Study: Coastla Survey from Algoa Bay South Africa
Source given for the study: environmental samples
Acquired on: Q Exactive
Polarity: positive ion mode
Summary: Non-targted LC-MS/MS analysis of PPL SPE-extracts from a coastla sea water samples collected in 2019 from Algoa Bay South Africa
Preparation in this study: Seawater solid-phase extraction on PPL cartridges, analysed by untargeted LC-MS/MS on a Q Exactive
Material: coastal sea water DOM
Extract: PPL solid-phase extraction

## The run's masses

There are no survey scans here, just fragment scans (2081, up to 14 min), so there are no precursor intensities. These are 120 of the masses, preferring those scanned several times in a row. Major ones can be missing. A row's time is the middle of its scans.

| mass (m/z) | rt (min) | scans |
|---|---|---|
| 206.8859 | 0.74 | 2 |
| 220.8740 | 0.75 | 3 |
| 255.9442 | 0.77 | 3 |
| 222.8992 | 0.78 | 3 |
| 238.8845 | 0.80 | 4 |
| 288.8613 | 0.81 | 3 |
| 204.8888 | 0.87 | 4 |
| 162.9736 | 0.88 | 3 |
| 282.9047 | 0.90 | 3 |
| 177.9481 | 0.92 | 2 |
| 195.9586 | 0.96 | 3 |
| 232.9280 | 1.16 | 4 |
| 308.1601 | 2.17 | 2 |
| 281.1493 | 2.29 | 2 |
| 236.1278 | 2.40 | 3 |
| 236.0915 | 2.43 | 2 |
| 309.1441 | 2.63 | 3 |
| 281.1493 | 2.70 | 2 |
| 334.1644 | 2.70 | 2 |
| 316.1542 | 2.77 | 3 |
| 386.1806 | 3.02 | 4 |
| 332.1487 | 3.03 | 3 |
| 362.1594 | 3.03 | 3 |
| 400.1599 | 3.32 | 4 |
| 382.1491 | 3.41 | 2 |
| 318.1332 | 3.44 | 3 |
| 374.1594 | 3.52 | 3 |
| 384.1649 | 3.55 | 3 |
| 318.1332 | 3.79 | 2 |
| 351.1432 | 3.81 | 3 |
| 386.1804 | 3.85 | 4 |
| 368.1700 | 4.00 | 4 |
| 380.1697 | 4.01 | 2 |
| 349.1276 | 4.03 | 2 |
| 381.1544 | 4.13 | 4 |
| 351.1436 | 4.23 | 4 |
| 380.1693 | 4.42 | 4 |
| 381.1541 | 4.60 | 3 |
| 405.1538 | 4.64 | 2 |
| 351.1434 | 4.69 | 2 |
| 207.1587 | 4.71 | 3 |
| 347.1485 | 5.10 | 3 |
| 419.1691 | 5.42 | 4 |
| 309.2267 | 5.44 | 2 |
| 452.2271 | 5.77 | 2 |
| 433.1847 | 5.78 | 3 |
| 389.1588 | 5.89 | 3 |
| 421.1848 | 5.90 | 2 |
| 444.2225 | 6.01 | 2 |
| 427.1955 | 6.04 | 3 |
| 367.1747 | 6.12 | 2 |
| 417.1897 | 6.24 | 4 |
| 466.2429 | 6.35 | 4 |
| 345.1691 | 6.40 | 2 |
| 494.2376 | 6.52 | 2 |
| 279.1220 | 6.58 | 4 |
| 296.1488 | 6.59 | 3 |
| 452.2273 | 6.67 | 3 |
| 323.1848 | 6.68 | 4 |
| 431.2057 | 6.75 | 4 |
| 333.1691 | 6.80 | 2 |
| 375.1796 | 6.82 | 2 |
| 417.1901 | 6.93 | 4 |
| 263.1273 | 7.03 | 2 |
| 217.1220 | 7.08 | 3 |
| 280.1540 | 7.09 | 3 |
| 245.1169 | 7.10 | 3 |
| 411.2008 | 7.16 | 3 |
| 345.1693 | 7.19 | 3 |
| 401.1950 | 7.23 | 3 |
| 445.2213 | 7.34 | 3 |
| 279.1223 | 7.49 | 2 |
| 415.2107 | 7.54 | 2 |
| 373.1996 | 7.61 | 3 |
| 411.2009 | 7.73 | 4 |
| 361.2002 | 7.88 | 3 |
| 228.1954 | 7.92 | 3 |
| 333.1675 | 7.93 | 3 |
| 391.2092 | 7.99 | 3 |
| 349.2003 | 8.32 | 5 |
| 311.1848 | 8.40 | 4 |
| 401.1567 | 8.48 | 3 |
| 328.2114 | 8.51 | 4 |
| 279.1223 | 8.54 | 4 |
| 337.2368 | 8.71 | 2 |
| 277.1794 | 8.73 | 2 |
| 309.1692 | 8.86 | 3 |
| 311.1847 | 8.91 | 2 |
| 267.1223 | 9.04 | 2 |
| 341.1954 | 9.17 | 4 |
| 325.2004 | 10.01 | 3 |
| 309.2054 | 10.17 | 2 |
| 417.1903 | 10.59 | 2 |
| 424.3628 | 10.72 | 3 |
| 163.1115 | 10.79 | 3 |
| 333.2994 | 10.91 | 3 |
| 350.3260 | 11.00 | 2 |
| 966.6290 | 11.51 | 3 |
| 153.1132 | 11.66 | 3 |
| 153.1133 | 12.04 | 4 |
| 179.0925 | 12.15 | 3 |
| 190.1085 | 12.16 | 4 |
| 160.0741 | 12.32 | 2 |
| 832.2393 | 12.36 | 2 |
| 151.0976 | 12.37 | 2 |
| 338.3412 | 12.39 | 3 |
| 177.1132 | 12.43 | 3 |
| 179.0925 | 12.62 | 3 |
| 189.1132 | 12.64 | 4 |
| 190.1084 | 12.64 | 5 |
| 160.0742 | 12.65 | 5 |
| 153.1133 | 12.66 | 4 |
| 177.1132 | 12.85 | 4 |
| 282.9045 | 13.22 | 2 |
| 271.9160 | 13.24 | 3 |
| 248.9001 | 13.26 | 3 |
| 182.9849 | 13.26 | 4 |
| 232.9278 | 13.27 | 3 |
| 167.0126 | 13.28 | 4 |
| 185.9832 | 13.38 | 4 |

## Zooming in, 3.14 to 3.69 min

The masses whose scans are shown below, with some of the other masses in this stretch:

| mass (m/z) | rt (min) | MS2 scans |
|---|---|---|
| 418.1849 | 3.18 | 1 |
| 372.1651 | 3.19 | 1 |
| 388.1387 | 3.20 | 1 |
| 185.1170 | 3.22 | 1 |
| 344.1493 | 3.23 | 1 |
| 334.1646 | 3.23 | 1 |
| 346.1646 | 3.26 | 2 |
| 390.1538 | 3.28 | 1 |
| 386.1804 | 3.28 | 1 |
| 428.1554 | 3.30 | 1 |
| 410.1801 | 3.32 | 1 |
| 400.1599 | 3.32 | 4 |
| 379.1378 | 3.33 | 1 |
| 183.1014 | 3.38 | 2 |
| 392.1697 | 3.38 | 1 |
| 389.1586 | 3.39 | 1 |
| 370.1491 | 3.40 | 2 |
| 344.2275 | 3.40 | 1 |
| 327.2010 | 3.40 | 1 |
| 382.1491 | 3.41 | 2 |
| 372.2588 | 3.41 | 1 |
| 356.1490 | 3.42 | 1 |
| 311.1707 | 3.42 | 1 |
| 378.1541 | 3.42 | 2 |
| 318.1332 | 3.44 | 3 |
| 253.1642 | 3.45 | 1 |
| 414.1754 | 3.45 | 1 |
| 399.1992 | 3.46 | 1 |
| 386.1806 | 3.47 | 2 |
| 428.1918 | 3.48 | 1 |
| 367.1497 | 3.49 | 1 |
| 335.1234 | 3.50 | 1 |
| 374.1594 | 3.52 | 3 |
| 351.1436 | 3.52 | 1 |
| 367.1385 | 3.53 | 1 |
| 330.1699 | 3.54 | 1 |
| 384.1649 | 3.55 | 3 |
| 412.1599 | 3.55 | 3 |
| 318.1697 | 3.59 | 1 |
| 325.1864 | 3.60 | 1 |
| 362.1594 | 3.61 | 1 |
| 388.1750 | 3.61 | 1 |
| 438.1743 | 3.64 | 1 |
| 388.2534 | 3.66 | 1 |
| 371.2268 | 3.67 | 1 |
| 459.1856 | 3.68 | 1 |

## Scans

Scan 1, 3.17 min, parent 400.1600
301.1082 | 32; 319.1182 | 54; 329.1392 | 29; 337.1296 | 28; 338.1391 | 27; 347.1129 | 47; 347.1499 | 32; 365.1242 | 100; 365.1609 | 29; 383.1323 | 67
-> Ion C18H26NO9+, likely [M+NH4]+ of C18H22O9; structure open. Confidence 0.96.
Assigned peaks: 301.1082 = C17H17O5+; 319.1182 = C17H19O6+; 337.1296 = C17H21O7+ (loss of CH5NO2); 347.1129 = C18H19O7+ (loss of 2 H2O + NH3); 365.1242 = C18H21O8+ (loss of H2O + NH3)

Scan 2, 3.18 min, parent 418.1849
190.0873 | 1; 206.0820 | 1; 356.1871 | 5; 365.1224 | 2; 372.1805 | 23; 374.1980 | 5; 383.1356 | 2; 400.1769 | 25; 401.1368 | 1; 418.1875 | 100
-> Ion C22H28NO7+, likely [M+H]+ of C22H27NO7; structure open. Confidence 0.77.
Assigned peaks: 190.0873 = C11H12NO2+; 206.0820 = C11H12NO3+; 356.1871 = C21H26NO4+ (loss of CH2O3); 372.1805 = C21H26NO5+ (loss of CH2O2); 374.1980 = C21H28NO5+ (loss of CO2); 400.1769 = C22H26NO6+ (loss of H2O); 418.1875 = C22H28NO7+ (precursor)

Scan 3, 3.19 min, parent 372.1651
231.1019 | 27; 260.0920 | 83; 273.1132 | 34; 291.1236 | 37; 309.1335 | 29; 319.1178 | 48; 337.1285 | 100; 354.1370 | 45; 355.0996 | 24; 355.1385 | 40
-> Composition C17H26NO8+; not identified further. Confidence 1.00.
Assigned peaks: 231.1019 = C14H15O3+; 260.0920 = C14H14NO4+; 273.1132 = C16H17O4+; 291.1236 = C16H19O5+; 309.1335 = C16H21O6+ (loss of CH5NO2); 319.1178 = C17H19O6+ (loss of 2 H2O + NH3); 337.1285 = C17H21O7+ (loss of H2O + NH3); 355.1385 = C17H23O8+ (loss of NH3)

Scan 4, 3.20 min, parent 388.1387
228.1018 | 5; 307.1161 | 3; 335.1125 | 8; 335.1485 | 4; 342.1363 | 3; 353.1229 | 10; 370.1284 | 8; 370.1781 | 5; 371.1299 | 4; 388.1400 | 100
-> Neutral losses: H2O to 370.1284. Formula: undetermined. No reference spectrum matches.

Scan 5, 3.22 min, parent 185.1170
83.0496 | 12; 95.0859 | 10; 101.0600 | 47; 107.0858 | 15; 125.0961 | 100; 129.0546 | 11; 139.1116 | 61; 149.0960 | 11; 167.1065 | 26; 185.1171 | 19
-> Level 3: related to the [M+H-H2O]+ ion of 3-hydroxy-4-decenoic acid, CCCCCC=CC(O)CC(=O)O, with +O (+15.9949 Da). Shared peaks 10, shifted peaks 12. That gives C10H17O3+. The link is tentative.
Assigned peaks: 83.0496 = C5H7O+; 95.0859 = C7H11+ (loss of C3H6O3); 101.0600 = C5H9O2+ (loss of C5H8O); 107.0858 = C8H11+ (loss of C2H6O3); 125.0961 = C8H13O+ (loss of C2H4O2); 129.0546 = C6H9O3+ (loss of C4H8); 139.1116 = C9H15O+ (loss of CH2O2); 149.0960 = C10H13O+ (loss of 2 H2O); 167.1065 = C10H15O2+ (loss of H2O); 185.1171 = C10H17O3+ (precursor)

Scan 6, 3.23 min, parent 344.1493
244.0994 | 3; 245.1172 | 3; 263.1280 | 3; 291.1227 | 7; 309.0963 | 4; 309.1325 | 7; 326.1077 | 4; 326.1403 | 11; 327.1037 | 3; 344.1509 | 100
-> Best ion formula, uncertain: C19H22NO5+. Confidence 0.75.
Assigned peaks: 245.1172 = C15H17O3+ (loss of C4H5NO2); 263.1280 = C15H19O4+ (loss of C4H3NO); 291.1227 = C16H19O5+ (loss of C3H3N); 326.1403 = C19H20NO4+ (loss of H2O); 344.1509 = C19H22NO5+ (precursor)

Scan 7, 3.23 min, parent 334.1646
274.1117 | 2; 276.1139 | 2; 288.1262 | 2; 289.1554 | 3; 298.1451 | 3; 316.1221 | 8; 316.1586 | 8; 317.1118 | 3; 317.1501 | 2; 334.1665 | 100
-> Best ion formula, uncertain: C18H24NO5+.

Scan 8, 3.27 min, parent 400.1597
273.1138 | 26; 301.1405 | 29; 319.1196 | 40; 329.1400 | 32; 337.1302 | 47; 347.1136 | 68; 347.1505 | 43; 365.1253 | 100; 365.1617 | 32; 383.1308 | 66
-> Ion C18H26NO9+, likely [M+NH4]+ of C18H22O9; structure open.

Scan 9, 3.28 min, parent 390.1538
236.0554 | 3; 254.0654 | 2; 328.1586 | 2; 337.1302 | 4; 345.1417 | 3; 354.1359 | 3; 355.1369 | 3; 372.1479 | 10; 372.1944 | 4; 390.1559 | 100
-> Best ion formula, uncertain: C20H24NO7+.

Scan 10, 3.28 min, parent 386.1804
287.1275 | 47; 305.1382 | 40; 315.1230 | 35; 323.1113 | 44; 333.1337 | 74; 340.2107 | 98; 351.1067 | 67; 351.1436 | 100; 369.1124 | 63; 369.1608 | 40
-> Ion C18H28NO8+, likely [M+NH4]+ of C18H24O8; structure open. Confidence 0.96.
Assigned peaks: 287.1275 = C17H19O4+; 305.1382 = C17H21O5+; 315.1230 = C18H19O5+; 333.1337 = C18H21O6+ (loss of 2 H2O + NH3); 351.1436 = C18H23O7+ (loss of H2O + NH3)

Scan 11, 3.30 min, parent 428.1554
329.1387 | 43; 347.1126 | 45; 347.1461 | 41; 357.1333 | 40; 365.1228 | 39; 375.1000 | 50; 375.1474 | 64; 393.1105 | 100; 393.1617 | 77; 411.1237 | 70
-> Formula: undetermined. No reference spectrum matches.

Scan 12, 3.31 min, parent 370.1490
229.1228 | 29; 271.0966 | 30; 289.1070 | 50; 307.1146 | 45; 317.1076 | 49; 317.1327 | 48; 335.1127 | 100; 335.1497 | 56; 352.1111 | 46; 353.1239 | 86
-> Ion C17H24NO8+, likely [M+NH4]+ of C17H20O8; structure open. Confidence 0.84.
Assigned peaks: 229.1228 = C15H17O2+; 271.0966 = C16H15O4+; 289.1070 = C16H17O5+; 335.1127 = C17H19O7+ (loss of H2O + NH3); 353.1239 = C17H21O8+ (loss of NH3)

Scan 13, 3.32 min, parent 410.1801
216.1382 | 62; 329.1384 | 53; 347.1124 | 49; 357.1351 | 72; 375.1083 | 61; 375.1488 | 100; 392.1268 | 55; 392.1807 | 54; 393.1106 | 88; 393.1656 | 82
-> Best ion formula, uncertain: C20H28NO8+. Confidence 0.62.
Assigned peaks: 216.1382 = C14H18NO+; 329.1384 = C19H21O5+; 347.1124 = C18H19O7+; 357.1351 = C20H21O6+ (loss of 2 H2O + NH3)

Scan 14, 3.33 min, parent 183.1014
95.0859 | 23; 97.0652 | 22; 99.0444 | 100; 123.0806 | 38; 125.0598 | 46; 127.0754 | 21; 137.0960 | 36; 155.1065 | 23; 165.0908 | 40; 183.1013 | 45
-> Composition C10H15O3+; not identified further. Confidence 1.00.
Assigned peaks: 95.0859 = C7H11+ (loss of C3H4O3); 97.0652 = C6H9O+ (loss of C4H6O2); 99.0444 = C5H7O2+ (loss of C5H8O); 123.0806 = C8H11O+ (loss of C2H4O2); 125.0598 = C7H9O2+ (loss of C3H6O); 127.0754 = C7H11O2+ (loss of C3H4O); 137.0960 = C9H13O+ (loss of CH2O2); 155.1065 = C9H15O2+ (loss of CO); 165.0908 = C10H13O2+ (loss of H2O); 183.1013 = C10H15O3+ (precursor)

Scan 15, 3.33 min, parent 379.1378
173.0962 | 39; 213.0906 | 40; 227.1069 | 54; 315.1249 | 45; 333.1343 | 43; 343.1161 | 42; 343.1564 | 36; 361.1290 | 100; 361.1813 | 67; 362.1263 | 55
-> Neutral losses: H2O to 361.1290, CH2O2 to 333.1343. Formula: undetermined. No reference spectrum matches.

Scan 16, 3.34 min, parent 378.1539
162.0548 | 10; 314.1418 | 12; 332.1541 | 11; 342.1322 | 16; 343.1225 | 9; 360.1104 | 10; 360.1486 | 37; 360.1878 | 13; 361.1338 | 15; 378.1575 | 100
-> Ion C19H24NO7+, likely [M+H]+ of C19H23NO7; structure open.

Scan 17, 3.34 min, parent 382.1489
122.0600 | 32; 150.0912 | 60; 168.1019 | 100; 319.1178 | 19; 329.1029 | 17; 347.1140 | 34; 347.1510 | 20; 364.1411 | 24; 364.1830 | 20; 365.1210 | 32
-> Ion C18H24NO8+, likely [M+H]+ of C18H23NO8; structure open. Confidence 0.82.
Assigned peaks: 122.0600 = C7H8NO+; 150.0912 = C9H12NO+; 168.1019 = C9H14NO2+; 319.1178 = C17H19O6+ (loss of CH5NO2); 329.1029 = C18H17O6+ (loss of 2 H2O + NH3); 347.1140 = C18H19O7+ (loss of H2O + NH3)

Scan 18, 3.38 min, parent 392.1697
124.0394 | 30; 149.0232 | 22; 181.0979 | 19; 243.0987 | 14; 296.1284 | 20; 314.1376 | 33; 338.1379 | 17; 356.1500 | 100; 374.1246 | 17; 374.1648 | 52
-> Neutral losses: 2 H2O to 356.1500. Fragments with one fitting formula: 149.0232 C8H5O3+, 124.0394 C6H6NO2+. Formula: undetermined. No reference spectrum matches.

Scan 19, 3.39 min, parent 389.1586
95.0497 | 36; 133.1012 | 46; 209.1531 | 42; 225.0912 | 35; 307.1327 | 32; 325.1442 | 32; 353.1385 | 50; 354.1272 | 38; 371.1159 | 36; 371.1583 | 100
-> Neutral losses: 2 H2O to 353.1385, CH2O2 + H2O to 325.1442. Fragments with one fitting formula: 133.1012 C10H13+, 95.0497 C6H7O+. Formula: undetermined. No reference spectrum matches.

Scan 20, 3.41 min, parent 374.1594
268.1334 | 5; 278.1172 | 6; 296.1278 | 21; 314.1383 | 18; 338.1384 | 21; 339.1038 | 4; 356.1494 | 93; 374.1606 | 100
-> Ion C20H24NO6+, likely [M+H]+ of C20H23NO6; structure open. Confidence 0.82.
Assigned peaks: 268.1334 = C17H18NO2+; 278.1172 = C18H16NO2+; 296.1278 = C18H18NO3+ (loss of C2H6O3); 338.1384 = C20H20NO4+ (loss of 2 H2O); 356.1494 = C20H22NO5+ (loss of H2O); 374.1606 = C20H24NO6+ (precursor)

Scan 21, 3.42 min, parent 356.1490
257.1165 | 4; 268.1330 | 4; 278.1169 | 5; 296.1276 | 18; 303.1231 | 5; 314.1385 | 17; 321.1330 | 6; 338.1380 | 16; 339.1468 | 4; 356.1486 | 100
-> Composition C20H22NO5+; not identified further. This ion alone may not settle the call.

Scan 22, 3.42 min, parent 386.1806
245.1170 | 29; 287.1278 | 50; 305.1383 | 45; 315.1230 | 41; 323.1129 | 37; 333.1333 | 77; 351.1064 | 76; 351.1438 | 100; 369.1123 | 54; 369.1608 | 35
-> Composition C18H28NO8+; not identified further. Confidence 1.00.
Assigned peaks: 245.1170 = C15H17O3+; 287.1278 = C17H19O4+; 305.1383 = C17H21O5+; 315.1230 = C18H19O5+; 323.1129 = C16H19O7+; 333.1333 = C18H21O6+ (loss of 2 H2O + NH3); 351.1438 = C18H23O7+ (loss of H2O + NH3)

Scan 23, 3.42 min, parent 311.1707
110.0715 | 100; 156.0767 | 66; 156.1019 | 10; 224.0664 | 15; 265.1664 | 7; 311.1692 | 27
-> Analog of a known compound (CCC(=O)NC(Cc1c[nH]cn1)C(=O)O); mass difference +99.0684, +C5H9NO. (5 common, 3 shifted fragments) Formula C14H22N4O4, [M+H]+. The formula is firmer than the structure.
Assigned peaks: 110.0715 = C5H8N3+; 156.0767 = C6H10N3O2+; 156.1019 = C8H14NO2+; 265.1664 = C13H21N4O2+ (loss of CH2O2); 311.1692 = C14H23N4O4+ (precursor)

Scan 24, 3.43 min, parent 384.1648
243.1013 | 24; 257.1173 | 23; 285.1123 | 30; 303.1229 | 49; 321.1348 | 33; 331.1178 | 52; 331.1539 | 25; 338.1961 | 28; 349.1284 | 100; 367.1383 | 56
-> Ion C18H26NO8+, likely [M+NH4]+ of C18H22O8; structure open. Confidence 0.94.
Assigned peaks: 243.1013 = C15H15O3+; 257.1173 = C16H17O3+; 285.1123 = C17H17O4+; 303.1229 = C17H19O5+; 321.1348 = C17H21O6+ (loss of CH5NO2); 331.1178 = C18H19O6+ (loss of 2 H2O + NH3); 349.1284 = C18H21O7+ (loss of H2O + NH3)

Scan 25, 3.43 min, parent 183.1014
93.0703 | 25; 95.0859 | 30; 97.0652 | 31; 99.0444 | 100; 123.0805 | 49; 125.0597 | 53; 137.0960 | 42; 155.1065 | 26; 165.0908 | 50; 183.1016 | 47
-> Composition C10H15O3+; not identified further. Confidence 1.00.
Assigned peaks: 93.0703 = C7H9+ (loss of C3H6O3); 95.0859 = C7H11+ (loss of C3H4O3); 97.0652 = C6H9O+ (loss of C4H6O2); 99.0444 = C5H7O2+ (loss of C5H8O); 123.0805 = C8H11O+ (loss of C2H4O2); 125.0597 = C7H9O2+ (loss of C3H6O); 137.0960 = C9H13O+ (loss of CH2O2); 155.1065 = C9H15O2+ (loss of CO); 165.0908 = C10H13O2+ (loss of H2O); 183.1016 = C10H15O3+ (precursor)

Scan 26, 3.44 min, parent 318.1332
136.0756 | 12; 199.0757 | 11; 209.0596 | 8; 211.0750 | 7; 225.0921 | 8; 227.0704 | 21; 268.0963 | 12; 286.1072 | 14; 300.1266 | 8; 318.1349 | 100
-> Ion C17H20NO5+, likely [M+H]+ of C17H19NO5; structure open. Confidence 0.98.
Assigned peaks: 136.0756 = C8H10NO+; 199.0757 = C13H11O2+; 209.0596 = C14H9O2+; 211.0750 = C14H11O2+; 225.0921 = C15H13O2+ (loss of C2H7NO3); 227.0704 = C14H11O3+ (loss of C3H9NO2); 286.1072 = C16H16NO4+ (loss of CH4O); 318.1349 = C17H20NO5+ (precursor)
Chance of each structure for C17H19NO5 [M+H]+: Haemanthidine, COC1C=CC23c4cc5c(cc4C(O)N(CC2O)C3C1)OCO5: 0.18; COC1C=CC23c4cc5c(cc4C(O)OC2CNC3C1)OCO5 (in silico): 0.03; something else: 0.79

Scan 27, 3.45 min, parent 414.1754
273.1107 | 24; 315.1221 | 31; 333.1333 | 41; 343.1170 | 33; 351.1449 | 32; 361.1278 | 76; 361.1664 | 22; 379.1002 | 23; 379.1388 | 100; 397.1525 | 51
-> Ion C19H28NO9+, likely [M+NH4]+ of C19H24O9; structure open. Confidence 0.97.
Assigned peaks: 333.1333 = C18H21O6+; 351.1449 = C18H23O7+ (loss of CH5NO2); 361.1278 = C19H21O7+ (loss of 2 H2O + NH3); 379.1388 = C19H23O8+ (loss of H2O + NH3)

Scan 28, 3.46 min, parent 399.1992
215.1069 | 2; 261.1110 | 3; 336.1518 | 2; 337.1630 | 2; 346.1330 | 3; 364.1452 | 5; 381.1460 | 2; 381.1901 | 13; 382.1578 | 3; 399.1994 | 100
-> Neutral losses: H2O to 381.1901. Formula: undetermined. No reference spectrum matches.

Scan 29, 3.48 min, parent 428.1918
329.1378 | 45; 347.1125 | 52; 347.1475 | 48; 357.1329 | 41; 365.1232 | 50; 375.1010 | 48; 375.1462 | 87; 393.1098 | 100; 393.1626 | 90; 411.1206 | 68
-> Ion C20H30NO9+, likely [M+NH4]+ of C20H26O9; structure open.

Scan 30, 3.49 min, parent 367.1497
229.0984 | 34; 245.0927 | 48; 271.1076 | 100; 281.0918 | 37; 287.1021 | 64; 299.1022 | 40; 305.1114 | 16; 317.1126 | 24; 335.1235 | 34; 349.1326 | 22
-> Ion C17H23N2O7+, likely [M+H]+ of C17H22N2O7; structure open. Confidence 0.89.
Assigned peaks: 229.0984 = C13H13N2O2+; 245.0927 = C13H13N2O3+; 271.1076 = C15H15N2O3+; 281.0918 = C16H13N2O3+; 335.1235 = C16H19N2O6+ (loss of CH4O)

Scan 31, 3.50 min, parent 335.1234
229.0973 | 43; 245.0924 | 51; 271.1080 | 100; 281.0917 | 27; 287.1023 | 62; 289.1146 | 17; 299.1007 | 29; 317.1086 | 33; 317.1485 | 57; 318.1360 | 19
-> Best ion formula, uncertain: C16H19N2O6+. May be an in-source fragment. Confidence 0.90.
Assigned peaks: 229.0973 = C13H13N2O2+; 245.0924 = C13H13N2O3+ (loss of C3H6O3); 271.1080 = C15H15N2O3+ (loss of CH2O2 + H2O); 281.0917 = C16H13N2O3+ (loss of 3 H2O); 287.1023 = C15H15N2O4+ (loss of CH4O2)

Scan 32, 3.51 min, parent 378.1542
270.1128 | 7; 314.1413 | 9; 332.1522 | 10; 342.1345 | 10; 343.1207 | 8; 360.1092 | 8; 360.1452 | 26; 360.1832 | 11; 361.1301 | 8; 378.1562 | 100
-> Composition C19H24NO7+; not identified further. Confidence 0.95.
Assigned peaks: 270.1128 = C16H16NO3+; 342.1345 = C19H20NO5+ (loss of 2 H2O); 360.1452 = C19H22NO6+ (loss of H2O); 361.1301 = C19H21O7+ (loss of NH3); 378.1562 = C19H24NO7+ (precursor)

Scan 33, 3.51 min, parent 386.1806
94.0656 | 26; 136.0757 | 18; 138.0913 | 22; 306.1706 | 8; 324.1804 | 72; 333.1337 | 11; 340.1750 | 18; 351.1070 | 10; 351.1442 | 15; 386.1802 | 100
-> Ion C18H28NO8+, likely [M+H]+ of C18H27NO8; structure open. Confidence 0.94.
Assigned peaks: 94.0656 = C6H8N+; 136.0757 = C8H10NO+; 138.0913 = C8H12NO+; 306.1706 = C17H24NO4+ (loss of CH4O4); 324.1804 = C17H26NO5+ (loss of CH2O3); 333.1337 = C18H21O6+ (loss of 2 H2O + NH3); 351.1442 = C18H23O7+ (loss of H2O + NH3); 386.1802 = C18H28NO8+ (precursor)

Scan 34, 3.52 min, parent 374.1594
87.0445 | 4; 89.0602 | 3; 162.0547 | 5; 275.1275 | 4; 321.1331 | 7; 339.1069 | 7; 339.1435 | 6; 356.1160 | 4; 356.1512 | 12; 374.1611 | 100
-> Best ion formula, uncertain: C20H24NO6+. Confidence 0.68.
Assigned peaks: 87.0445 = C4H7O2+; 89.0602 = C4H9O2+; 162.0547 = C9H8NO2+; 275.1275 = C16H19O4+ (loss of C4H5NO2); 321.1331 = C17H21O6+ (loss of C3H3N); 374.1611 = C20H24NO6+ (precursor)

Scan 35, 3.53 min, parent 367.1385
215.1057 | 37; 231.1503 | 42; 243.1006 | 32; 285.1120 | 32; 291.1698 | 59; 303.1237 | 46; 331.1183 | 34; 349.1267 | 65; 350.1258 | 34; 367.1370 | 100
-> Comes out with scan 24, and together they fit one molecule, C18H22O8, as [M+NH4]+ there and [M+H]+ here. So this ion is probably C18H23O8+.
Assigned peaks: 285.1120 = C17H17O4+; 303.1237 = C17H19O5+ (loss of CH2O2 + H2O); 331.1183 = C18H19O6+ (loss of 2 H2O); 367.1370 = C18H23O8+ (precursor)

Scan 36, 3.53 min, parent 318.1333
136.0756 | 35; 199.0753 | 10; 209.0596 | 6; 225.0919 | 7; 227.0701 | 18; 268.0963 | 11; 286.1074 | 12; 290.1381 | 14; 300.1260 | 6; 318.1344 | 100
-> Ion C17H20NO5+, likely [M+H]+ of C17H19NO5; structure open. Confidence 0.97.
Assigned peaks: 136.0756 = C8H10NO+; 199.0753 = C13H11O2+; 209.0596 = C14H9O2+; 225.0919 = C15H13O2+ (loss of C2H7NO3); 227.0701 = C14H11O3+ (loss of C3H9NO2); 286.1074 = C16H16NO4+ (loss of CH4O); 318.1344 = C17H20NO5+ (precursor)
Chance of each structure for C17H19NO5 [M+H]+: Haemanthidine, COC1C=CC23c4cc5c(cc4C(O)N(CC2O)C3C1)OCO5: 0.18; COC1C=CC23c4cc5c(cc4C(O)OC2CNC3C1)OCO5 (in silico): 0.03; something else: 0.79

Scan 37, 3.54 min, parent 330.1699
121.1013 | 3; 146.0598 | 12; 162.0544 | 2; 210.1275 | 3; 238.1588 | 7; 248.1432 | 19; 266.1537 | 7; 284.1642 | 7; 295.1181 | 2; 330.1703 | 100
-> Ion C19H24NO4+, likely [M+H]+ of C19H23NO4; structure open. Confidence 0.83.
Assigned peaks: 121.1013 = C9H13+; 146.0598 = C9H8NO+; 162.0544 = C9H8NO2+; 210.1275 = C15H16N+; 238.1588 = C17H20N+ (loss of C2H4O4); 248.1432 = C18H18N+; 266.1537 = C18H20NO+ (loss of CH2O2 + H2O); 284.1642 = C18H22NO2+ (loss of CH2O2); 330.1703 = C19H24NO4+ (precursor)

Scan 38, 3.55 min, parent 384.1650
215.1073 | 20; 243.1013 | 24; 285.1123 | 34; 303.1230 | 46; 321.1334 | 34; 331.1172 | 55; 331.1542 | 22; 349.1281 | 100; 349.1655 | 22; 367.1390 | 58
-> Composition C18H26NO8+; not identified further. Confidence 1.00.
Assigned peaks: 215.1073 = C14H15O2+; 243.1013 = C15H15O3+; 285.1123 = C17H17O4+; 303.1230 = C17H19O5+; 321.1334 = C17H21O6+ (loss of CH5NO2); 331.1172 = C18H19O6+ (loss of 2 H2O + NH3); 349.1281 = C18H21O7+ (loss of H2O + NH3); 367.1390 = C18H23O8+ (loss of NH3)

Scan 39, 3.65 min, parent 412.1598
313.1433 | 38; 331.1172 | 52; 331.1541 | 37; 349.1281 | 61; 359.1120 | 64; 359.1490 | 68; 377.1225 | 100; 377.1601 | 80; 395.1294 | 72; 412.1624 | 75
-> Ion C19H26NO9+, likely [M+NH4]+ of C19H22O9; structure open.

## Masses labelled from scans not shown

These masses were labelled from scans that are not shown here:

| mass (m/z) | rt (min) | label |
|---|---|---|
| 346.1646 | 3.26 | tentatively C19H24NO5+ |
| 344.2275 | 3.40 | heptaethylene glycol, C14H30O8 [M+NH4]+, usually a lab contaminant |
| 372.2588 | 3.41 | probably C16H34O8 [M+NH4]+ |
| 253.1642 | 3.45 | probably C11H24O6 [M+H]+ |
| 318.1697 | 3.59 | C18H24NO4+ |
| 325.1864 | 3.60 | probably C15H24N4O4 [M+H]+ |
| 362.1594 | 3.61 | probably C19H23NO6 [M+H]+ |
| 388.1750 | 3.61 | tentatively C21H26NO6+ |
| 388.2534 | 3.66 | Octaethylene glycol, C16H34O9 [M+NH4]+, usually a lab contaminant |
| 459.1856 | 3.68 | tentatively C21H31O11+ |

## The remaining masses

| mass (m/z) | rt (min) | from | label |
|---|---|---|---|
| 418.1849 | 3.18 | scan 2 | probably C22H27NO7 [M+H]+ |
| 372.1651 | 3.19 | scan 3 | C17H26NO8+ |
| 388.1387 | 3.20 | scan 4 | not assigned |
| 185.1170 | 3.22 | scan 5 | C10H17O3+ |
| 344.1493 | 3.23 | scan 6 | tentatively C19H22NO5+ |
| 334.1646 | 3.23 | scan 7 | tentatively C18H24NO5+ |
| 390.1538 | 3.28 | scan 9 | tentatively C20H24NO7+ |
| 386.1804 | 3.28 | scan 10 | probably C18H24O8 [M+NH4]+ |
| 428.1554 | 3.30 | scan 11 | not assigned |
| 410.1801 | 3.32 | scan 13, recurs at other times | tentatively C20H28NO8+ (perhaps background, or a peak's tail) |
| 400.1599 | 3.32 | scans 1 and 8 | probably C18H22O9 [M+NH4]+ |
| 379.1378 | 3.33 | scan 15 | not assigned |
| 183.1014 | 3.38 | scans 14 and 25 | C10H15O3+ |
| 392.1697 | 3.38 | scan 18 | not assigned |
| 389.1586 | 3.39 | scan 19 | not assigned |
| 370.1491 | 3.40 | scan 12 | probably C17H20O8 [M+NH4]+ |
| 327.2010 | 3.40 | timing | probably [M+H]+ of the molecule that gives 344.2275 (heptaethylene glycol), usually a lab contaminant |
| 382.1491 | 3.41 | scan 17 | probably C18H23NO8 [M+H]+ |
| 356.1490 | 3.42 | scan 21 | probably C20H22NO5+ |
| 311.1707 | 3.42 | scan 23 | probably C14H22N4O4 [M+H]+ |
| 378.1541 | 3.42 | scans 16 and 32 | probably C19H23NO7 [M+H]+ |
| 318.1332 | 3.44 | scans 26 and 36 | probably C17H19NO5 [M+H]+ |
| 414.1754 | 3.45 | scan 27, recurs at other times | probably C19H24O9 [M+NH4]+ (perhaps background, or a peak's tail) |
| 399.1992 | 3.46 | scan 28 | not assigned |
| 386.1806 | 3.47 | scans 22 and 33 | probably C18H27NO8 [M+H]+ |
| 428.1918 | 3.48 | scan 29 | probably C20H26O9 [M+NH4]+ |
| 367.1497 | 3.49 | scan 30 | probably C17H22N2O7 [M+H]+ |
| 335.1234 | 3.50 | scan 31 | tentatively C16H19N2O6+ |
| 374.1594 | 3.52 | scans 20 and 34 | probably C20H23NO6 [M+H]+ |
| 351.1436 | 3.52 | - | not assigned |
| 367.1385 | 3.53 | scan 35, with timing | probably [M+H]+ of the molecule that gives 384.1649 (C18H22O8) |
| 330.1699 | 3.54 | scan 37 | probably C19H23NO4 [M+H]+ |
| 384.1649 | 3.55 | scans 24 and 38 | probably C18H22O8 [M+NH4]+ |
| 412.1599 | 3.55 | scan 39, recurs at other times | probably C19H22O9 [M+NH4]+ (perhaps background, or a peak's tail) |
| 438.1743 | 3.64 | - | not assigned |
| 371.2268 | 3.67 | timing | probably [M+H]+ of the molecule that gives 388.2534 (Octaethylene glycol), usually a lab contaminant |

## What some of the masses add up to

- At 3.40 min, 2 masses probably come from one molecule, heptaethylene glycol (C14H30O8), usually a lab contaminant: 344.2275 [M+NH4]+ and 327.2010 [M+H]+.
- At 3.55 min, 2 masses probably come from one molecule, C18H22O8: 384.1649 [M+NH4]+ and 367.1385 [M+H]+.
- At 3.66 min, 2 masses probably come from one molecule, Octaethylene glycol (C16H34O9), usually a lab contaminant: 388.2534 [M+NH4]+ and 371.2268 [M+H]+.